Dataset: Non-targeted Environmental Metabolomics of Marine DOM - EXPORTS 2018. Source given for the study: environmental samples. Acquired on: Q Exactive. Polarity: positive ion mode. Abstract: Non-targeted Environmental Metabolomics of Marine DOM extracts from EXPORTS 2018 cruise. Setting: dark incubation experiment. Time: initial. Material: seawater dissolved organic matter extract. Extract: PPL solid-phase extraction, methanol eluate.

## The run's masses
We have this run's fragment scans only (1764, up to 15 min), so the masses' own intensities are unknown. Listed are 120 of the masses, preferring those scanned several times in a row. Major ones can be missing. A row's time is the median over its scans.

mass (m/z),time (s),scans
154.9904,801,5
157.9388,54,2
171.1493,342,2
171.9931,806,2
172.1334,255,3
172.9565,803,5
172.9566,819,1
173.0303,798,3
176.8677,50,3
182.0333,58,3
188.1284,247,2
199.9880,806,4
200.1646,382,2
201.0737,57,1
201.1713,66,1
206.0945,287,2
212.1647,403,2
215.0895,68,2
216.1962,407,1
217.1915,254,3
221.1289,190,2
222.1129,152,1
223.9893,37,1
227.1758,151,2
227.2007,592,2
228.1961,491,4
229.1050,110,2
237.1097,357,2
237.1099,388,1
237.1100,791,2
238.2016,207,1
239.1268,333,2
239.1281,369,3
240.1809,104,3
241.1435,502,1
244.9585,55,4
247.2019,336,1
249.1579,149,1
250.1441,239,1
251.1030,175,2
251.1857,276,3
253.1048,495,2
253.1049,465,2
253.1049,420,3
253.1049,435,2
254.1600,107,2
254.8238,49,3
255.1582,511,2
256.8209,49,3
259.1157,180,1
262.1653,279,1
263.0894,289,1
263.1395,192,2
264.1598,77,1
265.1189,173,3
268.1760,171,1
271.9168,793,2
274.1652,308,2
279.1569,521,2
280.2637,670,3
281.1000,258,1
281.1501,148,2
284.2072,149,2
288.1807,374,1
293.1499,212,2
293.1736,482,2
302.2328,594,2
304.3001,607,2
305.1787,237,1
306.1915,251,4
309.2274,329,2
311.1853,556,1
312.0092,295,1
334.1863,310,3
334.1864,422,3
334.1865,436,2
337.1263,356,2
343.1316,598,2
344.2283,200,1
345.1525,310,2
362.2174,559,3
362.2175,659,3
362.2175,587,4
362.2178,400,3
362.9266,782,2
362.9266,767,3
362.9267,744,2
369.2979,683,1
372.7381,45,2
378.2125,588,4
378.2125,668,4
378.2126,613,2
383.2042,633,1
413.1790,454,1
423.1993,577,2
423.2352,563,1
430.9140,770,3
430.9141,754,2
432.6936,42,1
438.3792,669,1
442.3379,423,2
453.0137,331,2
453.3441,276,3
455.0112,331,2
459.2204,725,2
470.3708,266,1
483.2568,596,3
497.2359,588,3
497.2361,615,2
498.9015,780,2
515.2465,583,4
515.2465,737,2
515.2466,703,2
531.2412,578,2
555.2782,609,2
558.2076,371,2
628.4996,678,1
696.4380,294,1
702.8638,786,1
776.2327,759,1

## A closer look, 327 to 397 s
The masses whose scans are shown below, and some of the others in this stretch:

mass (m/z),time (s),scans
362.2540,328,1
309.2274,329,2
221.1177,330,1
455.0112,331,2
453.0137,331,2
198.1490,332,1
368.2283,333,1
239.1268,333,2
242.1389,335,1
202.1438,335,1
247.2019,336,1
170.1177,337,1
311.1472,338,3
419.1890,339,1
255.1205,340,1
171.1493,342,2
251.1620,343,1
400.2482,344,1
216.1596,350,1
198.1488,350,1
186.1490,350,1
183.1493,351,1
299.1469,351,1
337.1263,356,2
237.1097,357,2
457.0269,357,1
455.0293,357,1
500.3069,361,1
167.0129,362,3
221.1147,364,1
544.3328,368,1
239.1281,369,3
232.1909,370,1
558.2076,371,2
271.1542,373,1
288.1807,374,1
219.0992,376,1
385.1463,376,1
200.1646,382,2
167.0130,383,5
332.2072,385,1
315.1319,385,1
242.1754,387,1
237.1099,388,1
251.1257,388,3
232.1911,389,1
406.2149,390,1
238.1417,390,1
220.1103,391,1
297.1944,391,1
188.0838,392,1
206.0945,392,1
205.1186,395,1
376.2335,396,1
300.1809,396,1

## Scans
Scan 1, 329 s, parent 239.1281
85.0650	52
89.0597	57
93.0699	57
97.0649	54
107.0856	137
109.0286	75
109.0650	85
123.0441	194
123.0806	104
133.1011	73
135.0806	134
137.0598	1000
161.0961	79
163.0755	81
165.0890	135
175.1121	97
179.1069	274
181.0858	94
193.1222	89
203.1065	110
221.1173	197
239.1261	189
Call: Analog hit: Dihydrojasmonic Acid | CCCCCC1C(=O)CCC1CC(=O)O | [M+H-H2O]+ | delta +43.9898 | +CO2. Ion formula C13H19O4+. The scaffold is a hypothesis.
Peaks:
239.1261: C13H19O4+ (precursor)
221.1173: C13H17O3+ loss of H2O
203.1065: C13H15O2+ loss of 2 H2O
193.1222: C12H17O2+ loss of CH2O2
179.1069: C11H15O2+ loss of C2H4O2
163.0755: C10H11O2+ loss of C3H8O2
137.0598: C8H9O2+
135.0806: C9H11O+
133.1011: C10H13+
123.0441: C7H7O2+
109.0650: C7H9O+
107.0856: C8H11+
97.0649: C6H9O+
93.0699: C7H9+

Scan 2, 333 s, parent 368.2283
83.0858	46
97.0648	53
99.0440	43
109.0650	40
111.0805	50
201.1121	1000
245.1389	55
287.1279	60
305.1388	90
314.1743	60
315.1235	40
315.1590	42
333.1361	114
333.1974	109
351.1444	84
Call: Ion formula probably C16H34NO8+.
Peaks:
201.1121: C10H17O4+
111.0805: C7H11O+
109.0650: C7H9O+
99.0440: C5H7O2+
97.0648: C6H9O+
83.0858: C6H11+

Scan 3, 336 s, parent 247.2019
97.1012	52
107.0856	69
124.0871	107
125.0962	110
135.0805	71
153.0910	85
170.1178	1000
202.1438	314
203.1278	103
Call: Ion formula probably C12H27N2O3+.
Peaks:
202.1438: C10H20NO3+ loss of C2H7N
170.1178: C9H16NO2+
135.0805: C9H11O+
125.0962: C8H13O+
107.0856: C8H11+
97.1012: C7H13+

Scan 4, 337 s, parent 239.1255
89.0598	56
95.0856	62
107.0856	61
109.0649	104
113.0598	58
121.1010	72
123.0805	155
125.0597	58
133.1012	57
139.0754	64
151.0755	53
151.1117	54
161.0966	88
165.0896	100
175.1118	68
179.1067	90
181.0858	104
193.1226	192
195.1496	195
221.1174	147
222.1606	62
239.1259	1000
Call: Ion C11H20NaO4+, likely [M+Na]+ of C11H20O4; structure open. This scan alone may not settle the call.
Peaks:
239.1259: C11H20NaO4+ (precursor)
179.1067: C11H15O2+
165.0896: C8H14NaO2+ loss of C3H6O2
161.0966: C11H13O+
151.1117: C10H15O+
151.0755: C9H11O2+
139.0754: C8H11O2+
133.1012: C10H13+
125.0597: C7H9O2+
121.1010: C9H13+
113.0598: C6H9O2+
109.0649: C7H9O+
107.0856: C8H11+
95.0856: C7H11+
89.0598: C4H9O2+

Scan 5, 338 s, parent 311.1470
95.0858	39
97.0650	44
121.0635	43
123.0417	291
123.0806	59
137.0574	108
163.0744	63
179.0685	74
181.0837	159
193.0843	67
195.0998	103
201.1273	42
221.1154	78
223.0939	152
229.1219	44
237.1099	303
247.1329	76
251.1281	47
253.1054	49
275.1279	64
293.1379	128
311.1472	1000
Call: Ion formula probably C14H24NaO6+.
Peaks:
311.1472: C14H24NaO6+ (precursor)
253.1054: C11H18NaO5+ loss of C3H6O
251.1281: C14H19O4+
237.1099: C11H18NaO4+ loss of C3H6O2
223.0939: C10H16NaO4+ loss of C4H8O2
221.1154: C11H18NaO3+ loss of C3H6O3
195.0998: C9H16NaO3+
193.0843: C9H14NaO3+
181.0837: C8H14NaO3+
179.0685: C8H12NaO3+
137.0574: C6H10NaO2+
123.0417: C5H8NaO2+
121.0635: C6H10NaO+
97.0650: C6H9O+
95.0858: C7H11+

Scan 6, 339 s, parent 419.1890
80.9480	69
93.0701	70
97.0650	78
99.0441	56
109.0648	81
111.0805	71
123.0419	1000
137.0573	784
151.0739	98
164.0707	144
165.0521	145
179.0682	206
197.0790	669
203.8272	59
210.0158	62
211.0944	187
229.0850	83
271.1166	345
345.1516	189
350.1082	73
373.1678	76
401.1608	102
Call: By mass alone: 111.0805 C7H11O+, 109.0648 C7H9O+, 99.0441 C5H7O2+, 97.0650 C6H9O+, 93.0701 C7H9+.

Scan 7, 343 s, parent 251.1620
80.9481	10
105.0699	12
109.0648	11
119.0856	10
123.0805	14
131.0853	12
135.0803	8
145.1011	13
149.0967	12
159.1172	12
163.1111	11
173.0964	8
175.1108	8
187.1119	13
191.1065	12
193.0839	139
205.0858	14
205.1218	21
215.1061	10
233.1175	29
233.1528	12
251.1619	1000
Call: Ion formula probably C13H24NaO3+.
Possible structures for C13H24O3 [M+Na]+ (probability):
7-methoxydodec-4(E)-enoic acid, CCCCCC(CC=CCCC(=O)O)OC: 4%
8-oxotridecanoic acid, CCCCCC(=O)CCCCCCC(=O)O: 3%
CCCCCC(=O)CCCCCC(=O)OC: 3%
other: 90%
Peaks:
251.1619: C13H24NaO3+ (precursor)
193.0839: C9H14NaO3+ loss of C4H10
163.1111: C11H15O+
159.1172: C12H15+
149.0967: C10H13O+
145.1011: C11H13+
135.0803: C9H11O+
131.0853: C10H11+
119.0856: C9H11+
109.0648: C7H9O+
105.0699: C8H9+

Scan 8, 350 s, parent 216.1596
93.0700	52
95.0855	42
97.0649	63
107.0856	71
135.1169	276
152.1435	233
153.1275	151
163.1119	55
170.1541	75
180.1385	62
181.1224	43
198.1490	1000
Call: Ion C11H22NO3+, likely [M+H]+ of C11H21NO3; structure open.
Possible structures for C11H21NO3 [M+H]+ (probability):
11-amino-11-oxoundecanoic acid, NC(=O)CCCCCCCCCC(=O)O (in silico): 19%
11-amino-2-oxoundecanoic acid, NCCCCCCCCCC(=O)C(=O)O: 3%
other: 78%
Peaks:
198.1490: C11H20NO2+ loss of H2O
181.1224: C11H17O2+ loss of H2O + NH3
180.1385: C11H18NO+ loss of 2 H2O
170.1541: C10H20NO+ loss of CH2O2
163.1119: C11H15O+ loss of 2 H2O + NH3
153.1275: C10H17O+ loss of CH5NO2
152.1435: C10H18N+ loss of CH2O2 + H2O
135.1169: C10H15+
107.0856: C8H11+
97.0649: C6H9O+
95.0855: C7H11+
93.0700: C7H9+

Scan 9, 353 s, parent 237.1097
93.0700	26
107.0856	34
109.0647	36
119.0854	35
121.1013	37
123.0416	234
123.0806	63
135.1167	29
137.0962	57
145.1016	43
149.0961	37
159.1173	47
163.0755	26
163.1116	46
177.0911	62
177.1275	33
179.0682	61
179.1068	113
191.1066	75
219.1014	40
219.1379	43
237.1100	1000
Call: Ion C11H18NaO4+, likely [M+Na]+ of C11H18O4; structure open.
Peaks:
237.1100: C11H18NaO4+ (precursor)
179.1068: C11H15O2+
179.0682: C8H12NaO3+ loss of C3H6O
177.0911: C11H13O2+
163.1116: C11H15O+
163.0755: C10H11O2+
149.0961: C10H13O+
145.1016: C11H13+
137.0962: C9H13O+
135.1167: C10H15+
123.0416: C5H8NaO2+
121.1013: C9H13+
119.0854: C9H11+
109.0647: C7H9O+
107.0856: C8H11+
93.0700: C7H9+

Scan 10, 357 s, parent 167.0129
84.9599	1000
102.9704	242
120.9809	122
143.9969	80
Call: Likely inorganic or metal-containing ion.

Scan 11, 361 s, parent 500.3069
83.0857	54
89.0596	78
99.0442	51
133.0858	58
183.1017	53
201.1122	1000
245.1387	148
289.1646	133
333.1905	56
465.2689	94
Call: Ion C22H46NO11+, likely [M+NH4]+ of C22H42O11; structure open.
Peaks:
465.2689: C22H41O10+ loss of H2O + NH3
245.1387: C12H21O5+
201.1122: C10H17O4+
183.1017: C10H15O3+
133.0858: C6H13O3+
99.0442: C5H7O2+
89.0596: C4H9O2+
83.0857: C6H11+

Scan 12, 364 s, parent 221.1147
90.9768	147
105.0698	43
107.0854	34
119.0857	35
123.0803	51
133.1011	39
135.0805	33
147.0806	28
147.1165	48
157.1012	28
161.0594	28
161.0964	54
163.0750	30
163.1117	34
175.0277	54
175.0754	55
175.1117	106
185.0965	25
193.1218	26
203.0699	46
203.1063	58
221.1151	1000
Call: Ion formula probably C11H18NaO3+. This spectrum alone may not be enough to confirm it.

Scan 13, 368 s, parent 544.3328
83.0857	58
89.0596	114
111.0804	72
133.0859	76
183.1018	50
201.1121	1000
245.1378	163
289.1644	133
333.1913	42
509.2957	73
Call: [M+NH4]+ of C24H46O12; best candidate, uncertain: O=C(CCCCCCC(=O)OCCOCCOCCOCCO)OCCOCCOCCOCCO.
Possible structures for C24H46O12 [M+NH4]+ (probability):
O=C(CCCCCCC(=O)OCCOCCOCCOCCO)OCCOCCOCCOCCO: 62%
other: 38%
Peaks:
509.2957: C24H45O11+ loss of H2O + NH3
289.1644: C14H25O6+
245.1378: C12H21O5+
201.1121: C10H17O4+
183.1018: C10H15O3+
133.0859: C6H13O3+
111.0804: C7H11O+
89.0596: C4H9O2+
83.0857: C6H11+

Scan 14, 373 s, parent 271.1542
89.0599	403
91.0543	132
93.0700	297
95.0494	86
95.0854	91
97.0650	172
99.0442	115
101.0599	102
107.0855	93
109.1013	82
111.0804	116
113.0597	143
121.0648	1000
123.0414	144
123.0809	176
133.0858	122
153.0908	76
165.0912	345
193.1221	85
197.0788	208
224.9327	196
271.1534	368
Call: Ion formula C14H23O5+; adduct and structure open. Class: Phenol ethers.
Peaks:
271.1534: C14H23O5+ (precursor)
193.1221: C12H17O2+ loss of C2H6O3
165.0912: C10H13O2+
153.0908: C9H13O2+
133.0858: C6H13O3+
121.0648: C8H9O+
113.0597: C6H9O2+
111.0804: C7H11O+
109.1013: C8H13+
107.0855: C8H11+
101.0599: C5H9O2+
99.0442: C5H7O2+
97.0650: C6H9O+
95.0854: C7H11+
95.0494: C6H7O+
93.0700: C7H9+
91.0543: C7H7+
89.0599: C4H9O2+

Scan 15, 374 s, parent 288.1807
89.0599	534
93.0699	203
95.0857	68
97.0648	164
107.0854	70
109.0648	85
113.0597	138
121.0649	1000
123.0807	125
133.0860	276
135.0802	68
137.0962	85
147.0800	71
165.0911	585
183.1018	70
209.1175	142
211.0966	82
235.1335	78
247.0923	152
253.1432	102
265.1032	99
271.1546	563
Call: Ion C14H26NO5+, likely [M+NH4]+ of C14H22O5; structure open.
Peaks:
271.1546: C14H23O5+ loss of NH3
253.1432: C14H21O4+ loss of H2O + NH3
235.1335: C14H19O3+ loss of 2 H2O + NH3
211.0966: C11H15O4+
209.1175: C12H17O3+
183.1018: C10H15O3+
147.0800: C10H11O+
137.0962: C9H13O+
135.0802: C9H11O+
133.0860: C6H13O3+
121.0649: C8H9O+
113.0597: C6H9O2+
109.0648: C7H9O+
107.0854: C8H11+
97.0648: C6H9O+
95.0857: C7H11+
93.0699: C7H9+
89.0599: C4H9O2+

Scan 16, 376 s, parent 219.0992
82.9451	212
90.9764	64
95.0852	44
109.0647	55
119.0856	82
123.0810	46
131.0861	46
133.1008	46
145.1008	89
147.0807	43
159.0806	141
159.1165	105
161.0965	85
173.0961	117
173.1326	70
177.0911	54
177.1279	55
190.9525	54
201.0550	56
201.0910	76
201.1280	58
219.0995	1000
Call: Ion formula probably C11H16NaO3+. This ion alone may not settle the call.

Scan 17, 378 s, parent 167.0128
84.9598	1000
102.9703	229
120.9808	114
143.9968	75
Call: Likely inorganic or metal-containing ion.

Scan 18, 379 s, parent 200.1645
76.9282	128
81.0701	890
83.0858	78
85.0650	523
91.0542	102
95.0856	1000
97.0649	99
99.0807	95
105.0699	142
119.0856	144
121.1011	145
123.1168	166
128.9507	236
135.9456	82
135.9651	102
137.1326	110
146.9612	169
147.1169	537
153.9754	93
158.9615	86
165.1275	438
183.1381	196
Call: Ion formula C11H22NO2+; adduct and structure open.
Peaks:
183.1381: C11H19O2+ loss of NH3
165.1275: C11H17O+ loss of H2O + NH3
147.1169: C11H15+ loss of 2 H2O + NH3
137.1326: C10H17+ loss of CH5NO2
123.1168: C9H15+ loss of C2H7NO2
121.1011: C9H13+
119.0856: C9H11+
105.0699: C8H9+
99.0807: C6H11O+
97.0649: C6H9O+
95.0856: C7H11+
91.0542: C7H7+
85.0650: C5H9O+
83.0858: C6H11+
81.0701: C6H9+

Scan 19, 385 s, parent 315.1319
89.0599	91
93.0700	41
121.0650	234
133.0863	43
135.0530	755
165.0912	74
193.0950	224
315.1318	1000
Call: By mass alone: 133.0863 C6H13O3+, 121.0650 C8H9O+, 93.0700 C7H9+, 89.0599 C4H9O2+.

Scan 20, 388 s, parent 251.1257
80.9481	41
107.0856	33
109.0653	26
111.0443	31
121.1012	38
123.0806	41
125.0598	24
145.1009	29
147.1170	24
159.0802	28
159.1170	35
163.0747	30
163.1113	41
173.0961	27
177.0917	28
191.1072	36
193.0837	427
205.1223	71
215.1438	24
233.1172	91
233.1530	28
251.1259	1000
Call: Ion C12H20NaO4+, likely [M+Na]+ of C12H20O4; structure open.
Peaks:
251.1259: C12H20NaO4+ (precursor)
193.0837: C9H14NaO3+ loss of C3H6O
191.1072: C12H15O2+
177.0917: C11H13O2+
173.0961: C12H13O+
163.1113: C11H15O+
163.0747: C10H11O2+
159.1170: C12H15+
159.0802: C11H11O+
147.1170: C11H15+
145.1009: C11H13+
125.0598: C7H9O2+
121.1012: C9H13+
111.0443: C6H7O2+
109.0653: C7H9O+
107.0856: C8H11+

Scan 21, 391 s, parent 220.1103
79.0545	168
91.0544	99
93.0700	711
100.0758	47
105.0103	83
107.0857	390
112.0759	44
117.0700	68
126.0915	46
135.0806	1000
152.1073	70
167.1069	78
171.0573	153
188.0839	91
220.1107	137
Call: By mass alone: 152.1073 C9H14NO+, 117.0700 C9H9+, 93.0700 C7H9+, 91.0544 C7H7+, 79.0545 C6H7+.

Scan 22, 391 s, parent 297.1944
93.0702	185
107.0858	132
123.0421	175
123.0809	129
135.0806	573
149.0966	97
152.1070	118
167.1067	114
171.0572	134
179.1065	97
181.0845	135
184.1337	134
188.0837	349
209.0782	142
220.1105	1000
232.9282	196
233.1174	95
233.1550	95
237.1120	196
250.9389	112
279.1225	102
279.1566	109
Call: By mass alone: 152.1070 C9H14NO+, 149.0966 C10H13O+, 135.0806 C9H11O+, 107.0858 C8H11+, 93.0702 C7H9+.

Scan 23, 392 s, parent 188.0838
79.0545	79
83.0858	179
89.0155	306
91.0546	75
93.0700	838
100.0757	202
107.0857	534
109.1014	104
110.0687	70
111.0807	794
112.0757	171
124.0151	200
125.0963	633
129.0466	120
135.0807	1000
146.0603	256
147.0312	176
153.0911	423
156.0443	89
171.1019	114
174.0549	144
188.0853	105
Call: Ion formula C9H15ClNO+; adduct and structure open. This ion alone may not settle the call.
Peaks:
188.0853: C9H15ClNO+ (precursor)
129.0466: C7H10Cl+ loss of C2H5NO
125.0963: C8H13O+ loss of CH2ClN
112.0757: C6H10NO+ loss of C3H5Cl
111.0807: C7H11O+ loss of C2H4ClN
109.1014: C8H13+ loss of CH2ClNO
107.0857: C8H11+ loss of CH4ClNO
100.0757: C5H10NO+ loss of C4H5Cl
93.0700: C7H9+ loss of C2H6ClNO
91.0546: C7H7+
89.0155: C4H6Cl+ loss of C5H9NO
83.0858: C6H11+
79.0545: C6H7+

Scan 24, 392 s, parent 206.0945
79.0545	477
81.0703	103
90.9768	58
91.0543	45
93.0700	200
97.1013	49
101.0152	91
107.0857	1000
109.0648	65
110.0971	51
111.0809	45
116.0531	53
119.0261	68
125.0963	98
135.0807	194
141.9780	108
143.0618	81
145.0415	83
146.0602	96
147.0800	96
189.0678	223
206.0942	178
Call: Ion C9H17ClNO2+, likely [M+NH4]+ of C9H13ClO2; structure open.
Peaks:
206.0942: C9H17ClNO2+ (precursor)
189.0678: C9H14ClO2+ loss of NH3
145.0415: C7H10ClO+ loss of C2H7NO
143.0618: C8H12Cl+ loss of CH5NO2
125.0963: C8H13O+ loss of CH4ClNO
119.0261: C5H8ClO+ loss of C4H9NO
111.0809: C7H11O+ loss of C2H6ClNO
109.0648: C7H9O+
107.0857: C8H11+
101.0152: C5H6Cl+
97.1013: C7H13+
93.0700: C7H9+
91.0543: C7H7+
81.0703: C6H9+
79.0545: C6H7+

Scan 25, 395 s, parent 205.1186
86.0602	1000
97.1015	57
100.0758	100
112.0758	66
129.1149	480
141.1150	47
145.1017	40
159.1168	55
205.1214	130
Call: Ion C8H17N2O4+, likely [M+H]+ of C8H16N2O4; structure open.
Possible structures for C8H16N2O4 [M+H]+ (probability):
(8-amino-8-oxooctyl) nitrate, NC(=O)CCCCCCCO[N+](=O)[O-]: 24%
other: 76%
Peaks:
112.0758: C6H10NO+ loss of C2H7NO3
100.0758: C5H10NO+
97.1015: C7H13+
86.0602: C4H8NO+

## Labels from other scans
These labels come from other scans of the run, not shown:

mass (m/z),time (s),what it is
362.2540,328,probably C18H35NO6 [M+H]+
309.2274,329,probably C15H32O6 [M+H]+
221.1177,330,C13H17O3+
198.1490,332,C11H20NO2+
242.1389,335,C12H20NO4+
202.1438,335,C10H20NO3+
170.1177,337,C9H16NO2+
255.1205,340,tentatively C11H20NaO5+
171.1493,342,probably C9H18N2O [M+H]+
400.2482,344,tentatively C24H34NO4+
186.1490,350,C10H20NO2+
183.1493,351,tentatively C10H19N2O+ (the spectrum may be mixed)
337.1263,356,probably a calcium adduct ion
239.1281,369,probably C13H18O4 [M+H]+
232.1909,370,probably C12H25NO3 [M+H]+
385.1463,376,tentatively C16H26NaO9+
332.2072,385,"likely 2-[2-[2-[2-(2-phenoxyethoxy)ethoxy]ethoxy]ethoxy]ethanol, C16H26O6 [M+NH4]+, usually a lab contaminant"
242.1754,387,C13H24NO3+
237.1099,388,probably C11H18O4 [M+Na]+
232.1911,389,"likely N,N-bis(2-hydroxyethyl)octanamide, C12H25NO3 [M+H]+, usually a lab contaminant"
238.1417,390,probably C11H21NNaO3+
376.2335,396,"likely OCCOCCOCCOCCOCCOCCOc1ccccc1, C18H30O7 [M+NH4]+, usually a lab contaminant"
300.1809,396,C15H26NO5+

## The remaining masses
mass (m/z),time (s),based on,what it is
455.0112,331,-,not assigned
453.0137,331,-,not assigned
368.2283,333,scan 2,tentatively C16H34NO8+
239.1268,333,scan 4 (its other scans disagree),probably C11H20O4 [M+Na]+
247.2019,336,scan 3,tentatively C12H27N2O3+
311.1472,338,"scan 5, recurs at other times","tentatively C14H24NaO6+ (perhaps background, or a peak's tail)"
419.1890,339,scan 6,not assigned
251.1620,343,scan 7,tentatively C13H24NaO3+
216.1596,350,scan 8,probably C11H21NO3 [M+H]+
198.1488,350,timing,probably [M+H-H2O]+ of the molecule that gives 216.1596 (C11H21NO3)
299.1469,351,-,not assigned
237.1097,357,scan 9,probably C11H18O4 [M+Na]+
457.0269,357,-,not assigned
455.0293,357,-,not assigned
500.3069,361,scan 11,probably C22H42O11 [M+NH4]+
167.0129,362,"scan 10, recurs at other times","probably an inorganic or metal-containing ion (perhaps background, or a peak's tail)"
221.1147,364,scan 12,tentatively C11H18NaO3+
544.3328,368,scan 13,"tentatively O=C(CCCCCCC(=O)OCCOCCOCCOCCO)OCCOCCOCCOCCO, C24H46O12 [M+NH4]+, usually a lab contaminant"
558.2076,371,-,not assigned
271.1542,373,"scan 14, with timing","probably [M+H]+ of the molecule that gives 288.1807 (C14H22O5), in a PEG-type series, so probably a contaminant"
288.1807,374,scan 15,"probably C14H22O5 [M+NH4]+, in a PEG-type series, so probably a contaminant"
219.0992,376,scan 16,tentatively C11H16NaO3+
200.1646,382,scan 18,C11H22NO2+
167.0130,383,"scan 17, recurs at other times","probably an inorganic or metal-containing ion (perhaps background, or a peak's tail)"
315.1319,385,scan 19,not assigned
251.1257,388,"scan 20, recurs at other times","probably C12H20O4 [M+Na]+ (perhaps background, or a peak's tail)"
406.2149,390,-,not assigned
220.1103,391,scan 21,not assigned
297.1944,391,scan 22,not assigned
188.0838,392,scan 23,probably C9H15ClNO+
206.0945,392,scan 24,probably C9H13ClO2 [M+NH4]+
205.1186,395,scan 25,probably C8H16N2O4 [M+H]+

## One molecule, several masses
- At 350 s, 2 masses probably come from one molecule, C11H21NO3: 216.1596 [M+H]+ and 198.1488 [M+H-H2O]+.
- At 374 s, 2 masses probably come from one molecule, C14H22O5, in a PEG-type series, so probably a contaminant: 288.1807 [M+NH4]+ and 271.1542 [M+H]+.